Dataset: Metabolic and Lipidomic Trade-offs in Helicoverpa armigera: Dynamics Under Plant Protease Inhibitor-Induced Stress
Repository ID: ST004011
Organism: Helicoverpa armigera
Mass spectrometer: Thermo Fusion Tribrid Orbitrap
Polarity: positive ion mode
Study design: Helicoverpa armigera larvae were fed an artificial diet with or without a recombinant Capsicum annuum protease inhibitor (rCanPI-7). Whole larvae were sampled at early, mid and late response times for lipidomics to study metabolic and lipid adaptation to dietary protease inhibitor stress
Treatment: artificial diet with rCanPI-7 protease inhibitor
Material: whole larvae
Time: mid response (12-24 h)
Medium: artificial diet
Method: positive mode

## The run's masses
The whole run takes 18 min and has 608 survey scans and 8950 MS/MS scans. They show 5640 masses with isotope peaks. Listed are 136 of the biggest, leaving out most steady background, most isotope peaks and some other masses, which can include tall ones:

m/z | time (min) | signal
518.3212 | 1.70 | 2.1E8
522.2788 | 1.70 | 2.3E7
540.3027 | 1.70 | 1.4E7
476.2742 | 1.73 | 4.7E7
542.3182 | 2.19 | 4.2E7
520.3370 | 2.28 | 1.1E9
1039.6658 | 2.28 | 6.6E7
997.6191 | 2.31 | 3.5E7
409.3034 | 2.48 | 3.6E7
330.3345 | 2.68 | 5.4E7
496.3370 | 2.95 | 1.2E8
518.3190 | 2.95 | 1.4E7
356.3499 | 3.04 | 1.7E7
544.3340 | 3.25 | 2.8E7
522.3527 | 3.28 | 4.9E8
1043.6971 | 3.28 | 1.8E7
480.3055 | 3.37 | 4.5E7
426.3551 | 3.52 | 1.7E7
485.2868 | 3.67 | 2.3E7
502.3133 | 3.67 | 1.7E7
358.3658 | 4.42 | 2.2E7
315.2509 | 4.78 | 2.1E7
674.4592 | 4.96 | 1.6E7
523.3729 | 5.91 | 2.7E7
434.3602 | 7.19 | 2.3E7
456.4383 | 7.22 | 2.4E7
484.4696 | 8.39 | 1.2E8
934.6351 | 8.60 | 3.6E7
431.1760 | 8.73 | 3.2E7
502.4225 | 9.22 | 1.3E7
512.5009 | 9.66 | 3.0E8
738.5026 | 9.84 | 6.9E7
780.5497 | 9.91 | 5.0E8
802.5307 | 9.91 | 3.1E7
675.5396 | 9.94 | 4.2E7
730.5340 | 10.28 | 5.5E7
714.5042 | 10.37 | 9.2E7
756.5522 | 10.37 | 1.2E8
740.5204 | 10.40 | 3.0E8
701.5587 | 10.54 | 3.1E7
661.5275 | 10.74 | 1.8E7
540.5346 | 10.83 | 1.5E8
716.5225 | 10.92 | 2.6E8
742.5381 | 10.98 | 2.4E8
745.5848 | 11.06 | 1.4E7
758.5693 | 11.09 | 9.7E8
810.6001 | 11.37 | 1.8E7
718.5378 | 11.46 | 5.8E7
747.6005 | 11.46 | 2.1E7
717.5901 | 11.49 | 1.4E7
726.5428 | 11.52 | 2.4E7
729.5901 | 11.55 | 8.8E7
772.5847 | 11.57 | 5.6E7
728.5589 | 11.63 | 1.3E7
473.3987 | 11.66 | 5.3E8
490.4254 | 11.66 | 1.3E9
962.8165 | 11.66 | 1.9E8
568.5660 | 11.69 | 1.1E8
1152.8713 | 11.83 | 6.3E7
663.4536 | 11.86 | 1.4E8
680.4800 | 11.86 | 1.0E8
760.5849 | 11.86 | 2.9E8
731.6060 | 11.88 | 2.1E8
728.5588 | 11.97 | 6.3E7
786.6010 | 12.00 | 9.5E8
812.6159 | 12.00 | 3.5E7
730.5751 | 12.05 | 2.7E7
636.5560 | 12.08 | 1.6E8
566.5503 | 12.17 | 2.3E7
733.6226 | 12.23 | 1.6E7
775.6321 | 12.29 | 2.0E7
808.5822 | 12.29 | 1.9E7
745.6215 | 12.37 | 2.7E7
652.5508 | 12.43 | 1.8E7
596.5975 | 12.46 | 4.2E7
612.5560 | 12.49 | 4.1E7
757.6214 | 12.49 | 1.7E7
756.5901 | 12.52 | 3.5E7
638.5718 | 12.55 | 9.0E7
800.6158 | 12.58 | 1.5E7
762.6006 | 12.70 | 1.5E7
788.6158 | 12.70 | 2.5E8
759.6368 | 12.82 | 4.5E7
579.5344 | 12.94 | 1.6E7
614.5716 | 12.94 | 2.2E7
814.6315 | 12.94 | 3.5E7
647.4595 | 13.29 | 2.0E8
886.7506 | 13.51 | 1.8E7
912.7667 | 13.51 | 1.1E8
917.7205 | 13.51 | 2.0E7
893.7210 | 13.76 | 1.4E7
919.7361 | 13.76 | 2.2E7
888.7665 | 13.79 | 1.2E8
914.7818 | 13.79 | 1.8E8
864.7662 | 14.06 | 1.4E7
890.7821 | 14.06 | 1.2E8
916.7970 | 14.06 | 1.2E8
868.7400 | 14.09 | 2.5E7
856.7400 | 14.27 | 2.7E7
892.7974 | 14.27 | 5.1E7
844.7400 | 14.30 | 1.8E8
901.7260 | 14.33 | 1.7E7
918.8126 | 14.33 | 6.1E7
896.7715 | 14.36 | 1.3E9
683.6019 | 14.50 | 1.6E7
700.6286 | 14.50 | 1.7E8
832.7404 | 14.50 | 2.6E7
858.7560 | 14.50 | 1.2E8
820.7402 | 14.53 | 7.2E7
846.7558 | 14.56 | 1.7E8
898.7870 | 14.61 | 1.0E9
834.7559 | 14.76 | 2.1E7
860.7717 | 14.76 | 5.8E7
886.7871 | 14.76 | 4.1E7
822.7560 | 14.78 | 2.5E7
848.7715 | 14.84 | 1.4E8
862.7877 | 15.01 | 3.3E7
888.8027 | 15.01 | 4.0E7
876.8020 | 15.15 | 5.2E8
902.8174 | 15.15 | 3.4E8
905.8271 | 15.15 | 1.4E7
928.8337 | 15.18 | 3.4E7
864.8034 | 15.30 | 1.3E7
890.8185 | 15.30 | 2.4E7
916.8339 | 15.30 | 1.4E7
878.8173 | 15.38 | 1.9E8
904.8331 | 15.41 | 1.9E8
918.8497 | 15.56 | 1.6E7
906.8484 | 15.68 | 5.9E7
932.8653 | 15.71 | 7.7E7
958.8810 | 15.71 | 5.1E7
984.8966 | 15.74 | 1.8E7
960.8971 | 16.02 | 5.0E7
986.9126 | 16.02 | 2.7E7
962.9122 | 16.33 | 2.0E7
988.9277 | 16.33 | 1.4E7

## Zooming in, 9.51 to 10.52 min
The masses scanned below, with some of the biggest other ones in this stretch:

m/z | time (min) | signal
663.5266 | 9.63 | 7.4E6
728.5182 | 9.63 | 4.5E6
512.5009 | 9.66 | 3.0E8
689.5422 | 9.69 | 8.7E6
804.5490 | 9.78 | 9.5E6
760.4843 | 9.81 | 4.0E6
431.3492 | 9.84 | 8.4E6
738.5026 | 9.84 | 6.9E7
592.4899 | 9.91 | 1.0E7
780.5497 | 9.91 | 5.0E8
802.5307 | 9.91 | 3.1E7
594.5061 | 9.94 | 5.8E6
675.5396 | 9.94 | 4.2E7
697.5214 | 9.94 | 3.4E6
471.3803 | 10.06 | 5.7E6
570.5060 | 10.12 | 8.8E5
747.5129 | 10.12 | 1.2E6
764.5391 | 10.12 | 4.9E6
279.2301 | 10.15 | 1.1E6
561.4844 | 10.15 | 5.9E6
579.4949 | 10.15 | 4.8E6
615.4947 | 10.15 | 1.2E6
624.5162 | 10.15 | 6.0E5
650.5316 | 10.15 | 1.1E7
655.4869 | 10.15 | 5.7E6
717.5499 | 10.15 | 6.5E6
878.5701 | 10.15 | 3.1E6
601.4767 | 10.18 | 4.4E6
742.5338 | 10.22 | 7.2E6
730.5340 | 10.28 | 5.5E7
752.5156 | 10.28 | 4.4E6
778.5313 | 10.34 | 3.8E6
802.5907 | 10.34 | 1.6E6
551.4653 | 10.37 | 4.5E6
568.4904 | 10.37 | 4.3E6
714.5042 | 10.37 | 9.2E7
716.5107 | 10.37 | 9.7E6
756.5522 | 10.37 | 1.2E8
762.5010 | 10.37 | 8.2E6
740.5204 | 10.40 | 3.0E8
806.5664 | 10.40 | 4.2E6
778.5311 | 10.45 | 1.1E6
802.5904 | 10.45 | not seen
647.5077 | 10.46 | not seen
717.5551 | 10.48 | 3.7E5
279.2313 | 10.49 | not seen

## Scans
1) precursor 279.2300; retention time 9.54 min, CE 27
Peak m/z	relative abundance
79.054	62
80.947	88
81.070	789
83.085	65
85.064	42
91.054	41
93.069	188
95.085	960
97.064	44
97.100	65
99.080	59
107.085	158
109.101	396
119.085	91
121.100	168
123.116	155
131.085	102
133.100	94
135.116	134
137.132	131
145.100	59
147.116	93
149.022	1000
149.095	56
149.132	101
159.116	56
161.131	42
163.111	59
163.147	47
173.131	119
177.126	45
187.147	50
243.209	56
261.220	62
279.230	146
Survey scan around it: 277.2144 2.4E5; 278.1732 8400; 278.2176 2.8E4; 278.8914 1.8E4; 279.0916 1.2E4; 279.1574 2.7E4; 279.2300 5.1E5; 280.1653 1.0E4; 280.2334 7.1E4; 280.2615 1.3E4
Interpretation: Composition C18H31O2+; not identified further. Class: Fatty Acyls.
Annotated peaks: m/z 79.054 C6H7+ | m/z 81.070 C6H9+ | m/z 83.085 C6H11+ | m/z 85.064 C5H9O+ | m/z 91.054 C7H7+ | m/z 93.069 C7H9+ | m/z 95.085 C7H11+ | m/z 97.064 C6H9O+ | m/z 97.100 C7H13+ | m/z 99.080 C6H11O+ | m/z 107.085 C8H11+ | m/z 109.101 C8H13+ | m/z 119.085 C9H11+ | m/z 121.100 C9H13+ | m/z 123.116 C9H15+ | m/z 131.085 C10H11+ | m/z 133.100 C10H13+ | m/z 135.116 C10H15+ | m/z 137.132 C10H17+ | m/z 145.100 C11H13+ | m/z 147.116 C11H15+ | m/z 149.095 C10H13O+ | m/z 149.132 C11H17+ | m/z 161.131 C12H17+ | m/z 163.111 C11H15O+ | m/z 163.147 C12H19+ | m/z 177.126 C12H17O+ | m/z 243.209 C18H27+ (2 H2O lost) | m/z 261.220 C18H29O+ (H2O lost) | m/z 279.230 C18H31O2+ (precursor)

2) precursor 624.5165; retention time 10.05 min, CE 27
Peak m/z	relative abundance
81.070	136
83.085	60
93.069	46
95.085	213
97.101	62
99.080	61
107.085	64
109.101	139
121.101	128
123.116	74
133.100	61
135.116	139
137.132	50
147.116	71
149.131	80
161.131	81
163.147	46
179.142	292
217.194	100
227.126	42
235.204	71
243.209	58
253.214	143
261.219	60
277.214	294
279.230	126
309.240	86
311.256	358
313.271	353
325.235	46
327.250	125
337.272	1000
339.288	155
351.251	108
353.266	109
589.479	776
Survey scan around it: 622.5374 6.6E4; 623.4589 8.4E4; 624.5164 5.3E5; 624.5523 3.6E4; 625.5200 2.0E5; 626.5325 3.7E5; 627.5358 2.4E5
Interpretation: Ion C37H70NO6+, likely [M+NH4]+ of C37H66O6; structure open. Class: Glycerolipids.
Annotated peaks: m/z 81.070 C6H9+ | m/z 83.085 C6H11+ | m/z 93.069 C7H9+ | m/z 95.085 C7H11+ | m/z 97.101 C7H13+ | m/z 99.080 C6H11O+ | m/z 107.085 C8H11+ | m/z 109.101 C8H13+ | m/z 121.101 C9H13+ | m/z 123.116 C9H15+ | m/z 133.100 C10H13+ | m/z 135.116 C10H15+ | m/z 137.132 C10H17+ | m/z 147.116 C11H15+ | m/z 149.131 C11H17+ | m/z 161.131 C12H17+ | m/z 163.147 C12H19+ | m/z 179.142 C12H19O+ | m/z 217.194 C16H25+ | m/z 227.126 C12H19O4+ | m/z 235.204 C16H27O+ | m/z 243.209 C18H27+ | m/z 253.214 C16H29O2+ | m/z 261.219 C18H29O+ | m/z 277.214 C18H29O2+ | m/z 279.230 C18H31O2+ | m/z 309.240 C19H33O3+ | m/z 311.256 C19H35O3+ | m/z 313.271 C19H37O3+ | m/z 325.235 C19H33O4+ | m/z 327.250 C19H35O4+ | m/z 337.272 C21H37O3+ | m/z 339.288 C21H39O3+ | m/z 351.251 C21H35O4+ | m/z 353.266 C21H37O4+ | m/z 589.479 C37H65O5+ (H2O + NH3 lost)

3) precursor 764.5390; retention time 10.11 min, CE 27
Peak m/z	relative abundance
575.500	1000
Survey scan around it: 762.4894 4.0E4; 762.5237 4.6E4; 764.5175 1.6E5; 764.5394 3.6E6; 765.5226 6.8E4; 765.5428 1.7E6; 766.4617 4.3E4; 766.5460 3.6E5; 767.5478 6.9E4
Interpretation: Ion C40H79NO10P+, likely [M+NH4]+ of C40H75O10P; structure open. Class: Glycerophospholipids.
Annotated peaks: m/z 575.500 C37H67O4+

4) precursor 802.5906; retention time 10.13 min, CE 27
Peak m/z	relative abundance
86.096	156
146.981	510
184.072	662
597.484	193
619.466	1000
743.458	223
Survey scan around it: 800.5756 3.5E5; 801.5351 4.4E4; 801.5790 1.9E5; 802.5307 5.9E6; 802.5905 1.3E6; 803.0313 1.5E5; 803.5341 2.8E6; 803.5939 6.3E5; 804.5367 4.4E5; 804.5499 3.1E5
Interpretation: Likely the lipid PC 36:2;O (C44H84NO9P, [M+H]+). A better scan would help confirm this. The spectrum may be mixed.
Annotated peaks: m/z 86.096 C5H12N+ | m/z 184.072 C5H15NO4P+ | m/z 597.484 C32H70O7P+ | m/z 619.466 C34H68O7P+

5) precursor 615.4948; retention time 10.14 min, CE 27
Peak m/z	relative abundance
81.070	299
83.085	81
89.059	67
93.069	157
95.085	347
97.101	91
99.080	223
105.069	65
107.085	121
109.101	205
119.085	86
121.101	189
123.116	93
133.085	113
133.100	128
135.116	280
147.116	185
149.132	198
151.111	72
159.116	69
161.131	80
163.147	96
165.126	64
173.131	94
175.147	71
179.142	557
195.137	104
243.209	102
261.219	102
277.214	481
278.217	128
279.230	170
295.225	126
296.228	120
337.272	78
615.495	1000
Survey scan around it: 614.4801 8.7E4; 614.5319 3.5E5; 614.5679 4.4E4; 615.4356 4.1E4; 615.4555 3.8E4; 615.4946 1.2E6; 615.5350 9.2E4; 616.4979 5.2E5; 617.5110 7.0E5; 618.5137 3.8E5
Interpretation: Best ion formula, uncertain: C39H67O5+.
Annotated peaks: m/z 81.070 C6H9+ | m/z 83.085 C6H11+ | m/z 93.069 C7H9+ | m/z 95.085 C7H11+ | m/z 97.101 C7H13+ | m/z 99.080 C6H11O+ | m/z 105.069 C8H9+ | m/z 107.085 C8H11+ | m/z 109.101 C8H13+ | m/z 119.085 C9H11+ | m/z 121.101 C9H13+ | m/z 123.116 C9H15+ | m/z 133.100 C10H13+ | m/z 135.116 C10H15+ | m/z 147.116 C11H15+ | m/z 149.132 C11H17+ | m/z 151.111 C10H15O+ | m/z 159.116 C12H15+ | m/z 161.131 C12H17+ | m/z 163.147 C12H19+ | m/z 165.126 C11H17O+ | m/z 173.131 C13H17+ | m/z 175.147 C13H19+ | m/z 179.142 C12H19O+ | m/z 195.137 C12H19O2+ | m/z 243.209 C18H27+ | m/z 261.219 C18H29O+ | m/z 277.214 C18H29O2+ | m/z 279.230 C18H31O2+ | m/z 295.225 C18H31O3+ | m/z 337.272 C21H37O3+ | m/z 615.495 C39H67O5+ (precursor)

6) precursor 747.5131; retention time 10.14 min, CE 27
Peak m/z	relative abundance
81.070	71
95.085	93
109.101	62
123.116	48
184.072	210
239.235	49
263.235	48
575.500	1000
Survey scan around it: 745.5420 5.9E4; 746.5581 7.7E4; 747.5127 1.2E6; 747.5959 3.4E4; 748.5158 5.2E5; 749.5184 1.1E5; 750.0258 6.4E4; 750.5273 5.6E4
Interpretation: Comes out with scan 3, and together they fit one molecule, C40H75O10P, as [M+NH4]+ there and [M+H]+ here. The ion is then C40H76O10P+.
Annotated peaks: m/z 81.070 C6H9+ | m/z 95.085 C7H11+ | m/z 109.101 C8H13+ | m/z 123.116 C9H15+ | m/z 239.235 C16H31O+ | m/z 263.235 C18H31O+ | m/z 575.500 C37H67O4+

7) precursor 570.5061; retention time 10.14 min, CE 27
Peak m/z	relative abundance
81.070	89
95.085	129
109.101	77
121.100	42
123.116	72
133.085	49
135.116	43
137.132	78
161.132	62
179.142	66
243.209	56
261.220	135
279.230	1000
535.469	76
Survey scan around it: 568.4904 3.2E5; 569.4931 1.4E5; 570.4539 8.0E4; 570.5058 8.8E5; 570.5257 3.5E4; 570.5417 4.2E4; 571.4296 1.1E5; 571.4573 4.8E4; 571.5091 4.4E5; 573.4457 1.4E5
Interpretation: Ion C34H68NO5+, likely [M+NH4]+ of C34H64O5; structure open. Class: Fatty Acyls.
Annotated peaks: m/z 81.070 C6H9+ | m/z 95.085 C7H11+ | m/z 109.101 C8H13+ | m/z 121.100 C9H13+ | m/z 123.116 C9H15+ | m/z 135.116 C10H15+ | m/z 137.132 C10H17+ | m/z 161.132 C12H17+ | m/z 179.142 C12H19O+ | m/z 243.209 C18H27+ | m/z 261.220 C18H29O+ | m/z 279.230 C18H31O2+ | m/z 535.469 C34H63O4+ (H2O + NH3 lost)

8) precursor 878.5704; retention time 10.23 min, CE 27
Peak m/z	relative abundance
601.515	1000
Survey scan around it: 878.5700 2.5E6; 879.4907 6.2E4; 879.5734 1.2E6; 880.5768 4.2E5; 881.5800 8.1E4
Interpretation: Ion C45H85NO13P+, likely [M+NH4]+ of C45H81O13P; structure open. Class: Glycerophospholipids.
Annotated peaks: m/z 601.515 C39H69O4+

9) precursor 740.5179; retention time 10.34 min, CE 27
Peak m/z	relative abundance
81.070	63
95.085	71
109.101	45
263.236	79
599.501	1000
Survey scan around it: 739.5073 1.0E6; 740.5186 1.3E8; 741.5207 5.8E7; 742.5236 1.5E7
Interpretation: Composition C41H75NO8P+; not identified further. Class: Glycerophospholipids.
Annotated peaks: m/z 81.070 C6H9+ | m/z 95.085 C7H11+ | m/z 109.101 C8H13+ | m/z 263.236 C18H31O+ | m/z 599.501 C39H67O4+

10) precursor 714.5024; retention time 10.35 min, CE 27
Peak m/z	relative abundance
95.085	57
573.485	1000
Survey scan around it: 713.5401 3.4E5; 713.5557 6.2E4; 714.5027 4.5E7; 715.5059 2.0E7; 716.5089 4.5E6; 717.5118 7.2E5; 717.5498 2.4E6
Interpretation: Composition C39H73NO8P+; not identified further. Class: Glycerophospholipids.
Annotated peaks: m/z 95.085 C7H11+ | m/z 573.485 C37H65O4+

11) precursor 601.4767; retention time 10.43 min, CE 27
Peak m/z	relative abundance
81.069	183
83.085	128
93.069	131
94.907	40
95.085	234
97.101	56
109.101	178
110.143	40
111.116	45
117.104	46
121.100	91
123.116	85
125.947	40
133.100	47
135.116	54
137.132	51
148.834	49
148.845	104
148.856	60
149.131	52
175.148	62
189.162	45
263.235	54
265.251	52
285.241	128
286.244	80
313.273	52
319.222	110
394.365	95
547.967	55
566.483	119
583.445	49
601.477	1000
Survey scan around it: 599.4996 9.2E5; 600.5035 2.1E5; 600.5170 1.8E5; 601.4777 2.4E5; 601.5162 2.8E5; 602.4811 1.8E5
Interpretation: Ion C36H66NaO5+, likely [M+Na]+ of C36H66O5; structure open. This ion alone may not settle the call. The spectrum may be mixed.
Annotated peaks: m/z 81.069 C6H9+ | m/z 83.085 C6H11+ | m/z 93.069 C7H9+ | m/z 95.085 C7H11+ | m/z 97.101 C7H13+ | m/z 109.101 C8H13+ | m/z 111.116 C8H15+ | m/z 121.100 C9H13+ | m/z 123.116 C9H15+ | m/z 133.100 C10H13+ | m/z 135.116 C10H15+ | m/z 137.132 C10H17+ | m/z 175.148 C13H19+ | m/z 285.241 C17H33O3+ | m/z 313.273 C19H37O3+ | m/z 601.477 C36H66NaO5+ (precursor)

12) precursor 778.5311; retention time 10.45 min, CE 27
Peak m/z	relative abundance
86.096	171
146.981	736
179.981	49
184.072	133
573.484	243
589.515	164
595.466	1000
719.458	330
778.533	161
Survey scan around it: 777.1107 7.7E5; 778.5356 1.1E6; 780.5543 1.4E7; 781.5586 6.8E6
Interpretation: Best ion formula, uncertain: C42H78NNaO8P+. Class: Glycerophospholipids.
Annotated peaks: m/z 86.096 C5H12N+ | m/z 146.981 C2H5NaO4P+ | m/z 179.981 C5H4NNaO3P+ | m/z 719.458 C39H69NaO8P+ (C3H9N lost) | m/z 778.533 C42H78NNaO8P+ (precursor)

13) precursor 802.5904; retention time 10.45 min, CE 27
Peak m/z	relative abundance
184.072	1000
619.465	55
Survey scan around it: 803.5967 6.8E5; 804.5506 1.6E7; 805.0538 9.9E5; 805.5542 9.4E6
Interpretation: Tentatively the lipid PC 36:2;O (C44H84NO9P, [M+H]+). A better scan would help confirm this.
Annotated peaks: m/z 184.072 C5H15NO4P+ | m/z 619.465 C34H68O7P+

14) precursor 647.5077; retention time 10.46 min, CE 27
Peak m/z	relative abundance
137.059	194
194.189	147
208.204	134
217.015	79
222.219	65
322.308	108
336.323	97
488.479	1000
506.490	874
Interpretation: Best ion formula, uncertain: C35H72N2O6P+. A better scan would help confirm this.
Annotated peaks: m/z 137.059 C8H9O2+ | m/z 194.189 C13H24N+ | m/z 208.204 C14H26N+ | m/z 222.219 C15H28N+ | m/z 322.308 C21H40NO+ | m/z 336.323 C22H42NO+ | m/z 488.479 C33H62NO+ | m/z 506.490 C33H64NO2+

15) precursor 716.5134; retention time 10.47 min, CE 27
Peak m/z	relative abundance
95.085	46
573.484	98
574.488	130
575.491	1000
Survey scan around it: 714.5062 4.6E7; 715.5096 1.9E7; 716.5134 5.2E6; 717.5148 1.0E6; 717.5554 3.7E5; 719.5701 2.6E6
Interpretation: Tentatively the lipid PE 34:3 (C39H72NO8P, [M+H]+). The selected precursor is its M+2 isotope peak.

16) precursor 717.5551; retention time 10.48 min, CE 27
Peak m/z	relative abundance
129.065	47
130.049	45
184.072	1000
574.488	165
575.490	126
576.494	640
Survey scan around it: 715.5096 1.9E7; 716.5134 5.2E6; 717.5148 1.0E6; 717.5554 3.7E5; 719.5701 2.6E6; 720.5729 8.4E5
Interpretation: Ion C39H78N2O7P+, likely [M+H]+ of C39H77N2O7P; structure open. The spectrum may be mixed.
Annotated peaks: m/z 129.065 C5H9N2O2+ | m/z 130.049 C5H8NO3+ | m/z 184.072 C5H15NO4P+

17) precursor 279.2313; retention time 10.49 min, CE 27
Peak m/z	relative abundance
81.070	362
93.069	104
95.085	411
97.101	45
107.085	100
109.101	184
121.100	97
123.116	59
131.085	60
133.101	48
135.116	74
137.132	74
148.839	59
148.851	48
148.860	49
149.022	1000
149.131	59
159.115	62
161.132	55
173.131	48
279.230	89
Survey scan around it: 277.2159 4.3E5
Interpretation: Best ion formula, uncertain: C18H31O2+. May be an in-source fragment.
Annotated peaks: m/z 81.070 C6H9+ | m/z 93.069 C7H9+ | m/z 95.085 C7H11+ | m/z 97.101 C7H13+ | m/z 107.085 C8H11+ | m/z 109.101 C8H13+ | m/z 121.100 C9H13+ | m/z 123.116 C9H15+ | m/z 131.085 C10H11+ | m/z 133.101 C10H13+ | m/z 135.116 C10H15+ | m/z 137.132 C10H17+ | m/z 149.131 C11H17+ | m/z 161.132 C12H17+ | m/z 279.230 C18H31O2+ (precursor)

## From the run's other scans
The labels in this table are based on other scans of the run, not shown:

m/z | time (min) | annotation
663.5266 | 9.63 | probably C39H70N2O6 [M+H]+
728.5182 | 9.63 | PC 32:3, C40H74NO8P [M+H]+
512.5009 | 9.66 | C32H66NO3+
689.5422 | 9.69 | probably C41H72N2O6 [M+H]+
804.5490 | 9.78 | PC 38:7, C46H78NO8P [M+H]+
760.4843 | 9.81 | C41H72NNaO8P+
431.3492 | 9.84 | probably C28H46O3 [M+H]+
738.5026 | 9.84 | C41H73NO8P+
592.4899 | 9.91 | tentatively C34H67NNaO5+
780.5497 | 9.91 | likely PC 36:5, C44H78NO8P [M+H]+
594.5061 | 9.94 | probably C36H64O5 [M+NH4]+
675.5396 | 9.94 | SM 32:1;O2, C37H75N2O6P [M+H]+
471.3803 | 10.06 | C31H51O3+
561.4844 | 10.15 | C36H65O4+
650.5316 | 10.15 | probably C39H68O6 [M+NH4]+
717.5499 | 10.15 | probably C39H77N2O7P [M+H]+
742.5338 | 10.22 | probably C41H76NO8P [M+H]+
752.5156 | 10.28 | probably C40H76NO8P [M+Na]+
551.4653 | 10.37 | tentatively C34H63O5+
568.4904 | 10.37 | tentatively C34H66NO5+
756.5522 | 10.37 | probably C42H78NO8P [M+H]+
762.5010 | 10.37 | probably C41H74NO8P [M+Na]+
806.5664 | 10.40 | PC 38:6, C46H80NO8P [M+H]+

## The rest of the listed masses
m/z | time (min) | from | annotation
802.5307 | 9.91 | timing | probably [M+Na]+ of the molecule that gives 780.5497 (likely PC 36:5)
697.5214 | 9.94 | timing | probably [M+Na]+ of the molecule that gives 675.5396 (SM 32:1;O2)
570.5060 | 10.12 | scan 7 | probably C34H64O5 [M+NH4]+
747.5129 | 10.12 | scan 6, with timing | probably [M+H]+ of the molecule that gives 764.5391 (C40H75O10P)
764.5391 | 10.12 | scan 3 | probably C40H75O10P [M+NH4]+
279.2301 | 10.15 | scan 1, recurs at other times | C18H31O2+ (perhaps background, or a peak's tail)
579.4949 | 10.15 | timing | probably [M+H]+ of the molecule that gives 601.4767 (C36H66O5)
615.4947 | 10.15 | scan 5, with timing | probably [M+H-H2O]+ of the molecule that gives 650.5316 (C39H68O6)
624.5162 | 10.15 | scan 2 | probably C37H66O6 [M+NH4]+
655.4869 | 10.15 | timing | probably [M+Na]+ of the molecule that gives 650.5316 (C39H68O6)
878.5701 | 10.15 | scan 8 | probably C45H81O13P [M+NH4]+
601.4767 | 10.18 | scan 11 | probably C36H66O5 [M+Na]+ (the spectrum may be mixed)
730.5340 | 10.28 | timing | probably [M+H]+ of the molecule that gives 752.5156 (C40H76NO8P)
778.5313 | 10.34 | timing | probably [M+Na]+ of the molecule that gives 756.5522 (C42H78NO8P)
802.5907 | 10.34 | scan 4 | likely PC 36:2;O, C44H84NO9P [M+H]+ (the spectrum may be mixed)
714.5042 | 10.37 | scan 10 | C39H73NO8P+
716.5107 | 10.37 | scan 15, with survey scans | probably an isotope peak of 714.5042
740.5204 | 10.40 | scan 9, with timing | probably [M+H]+ of the molecule that gives 762.5010 (C41H74NO8P)
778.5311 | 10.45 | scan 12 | tentatively C42H78NNaO8P+
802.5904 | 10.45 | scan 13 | tentatively PC 36:2;O, C44H84NO9P [M+H]+ (not in the survey scan, so doubtful)
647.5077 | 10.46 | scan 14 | tentatively C35H72N2O6P+ (not in the survey scan, so doubtful)
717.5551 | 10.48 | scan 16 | probably C39H77N2O7P [M+H]+ (the spectrum may be mixed)
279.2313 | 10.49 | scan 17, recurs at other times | tentatively C18H31O2+ (not in the survey scan, so doubtful) (perhaps background, or a peak's tail)

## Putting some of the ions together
- At 9.91 min, 2 masses probably come from one molecule, likely PC 36:5 (C44H78NO8P): 780.5497 [M+H]+ and 802.5307 [M+Na]+.
- At 9.94 min, 2 masses probably come from one molecule, SM 32:1;O2 (C37H75N2O6P): 675.5396 [M+H]+ and 697.5214 [M+Na]+.
- At 10.12 min, 2 masses probably come from one molecule, C40H75O10P: 764.5391 [M+NH4]+ and 747.5129 [M+H]+.
- At 10.15 min, 3 masses probably come from one molecule, C39H68O6: 650.5316 [M+NH4]+, 655.4869 [M+Na]+ and 615.4947 [M+H-H2O]+.
- At 10.18 min, 2 masses probably come from one molecule, C36H66O5: 601.4767 [M+Na]+ and 579.4949 [M+H]+.
- At 10.28 min, 2 masses probably come from one molecule, C40H76NO8P: 752.5156 [M+Na]+ and 730.5340 [M+H]+.
- At 10.37 min, 2 masses probably come from one molecule, C42H78NO8P: 756.5522 [M+H]+ and 778.5313 [M+Na]+.
- At 10.37 min, 2 masses probably come from one molecule, C41H74NO8P: 762.5010 [M+Na]+ and 740.5204 [M+H]+.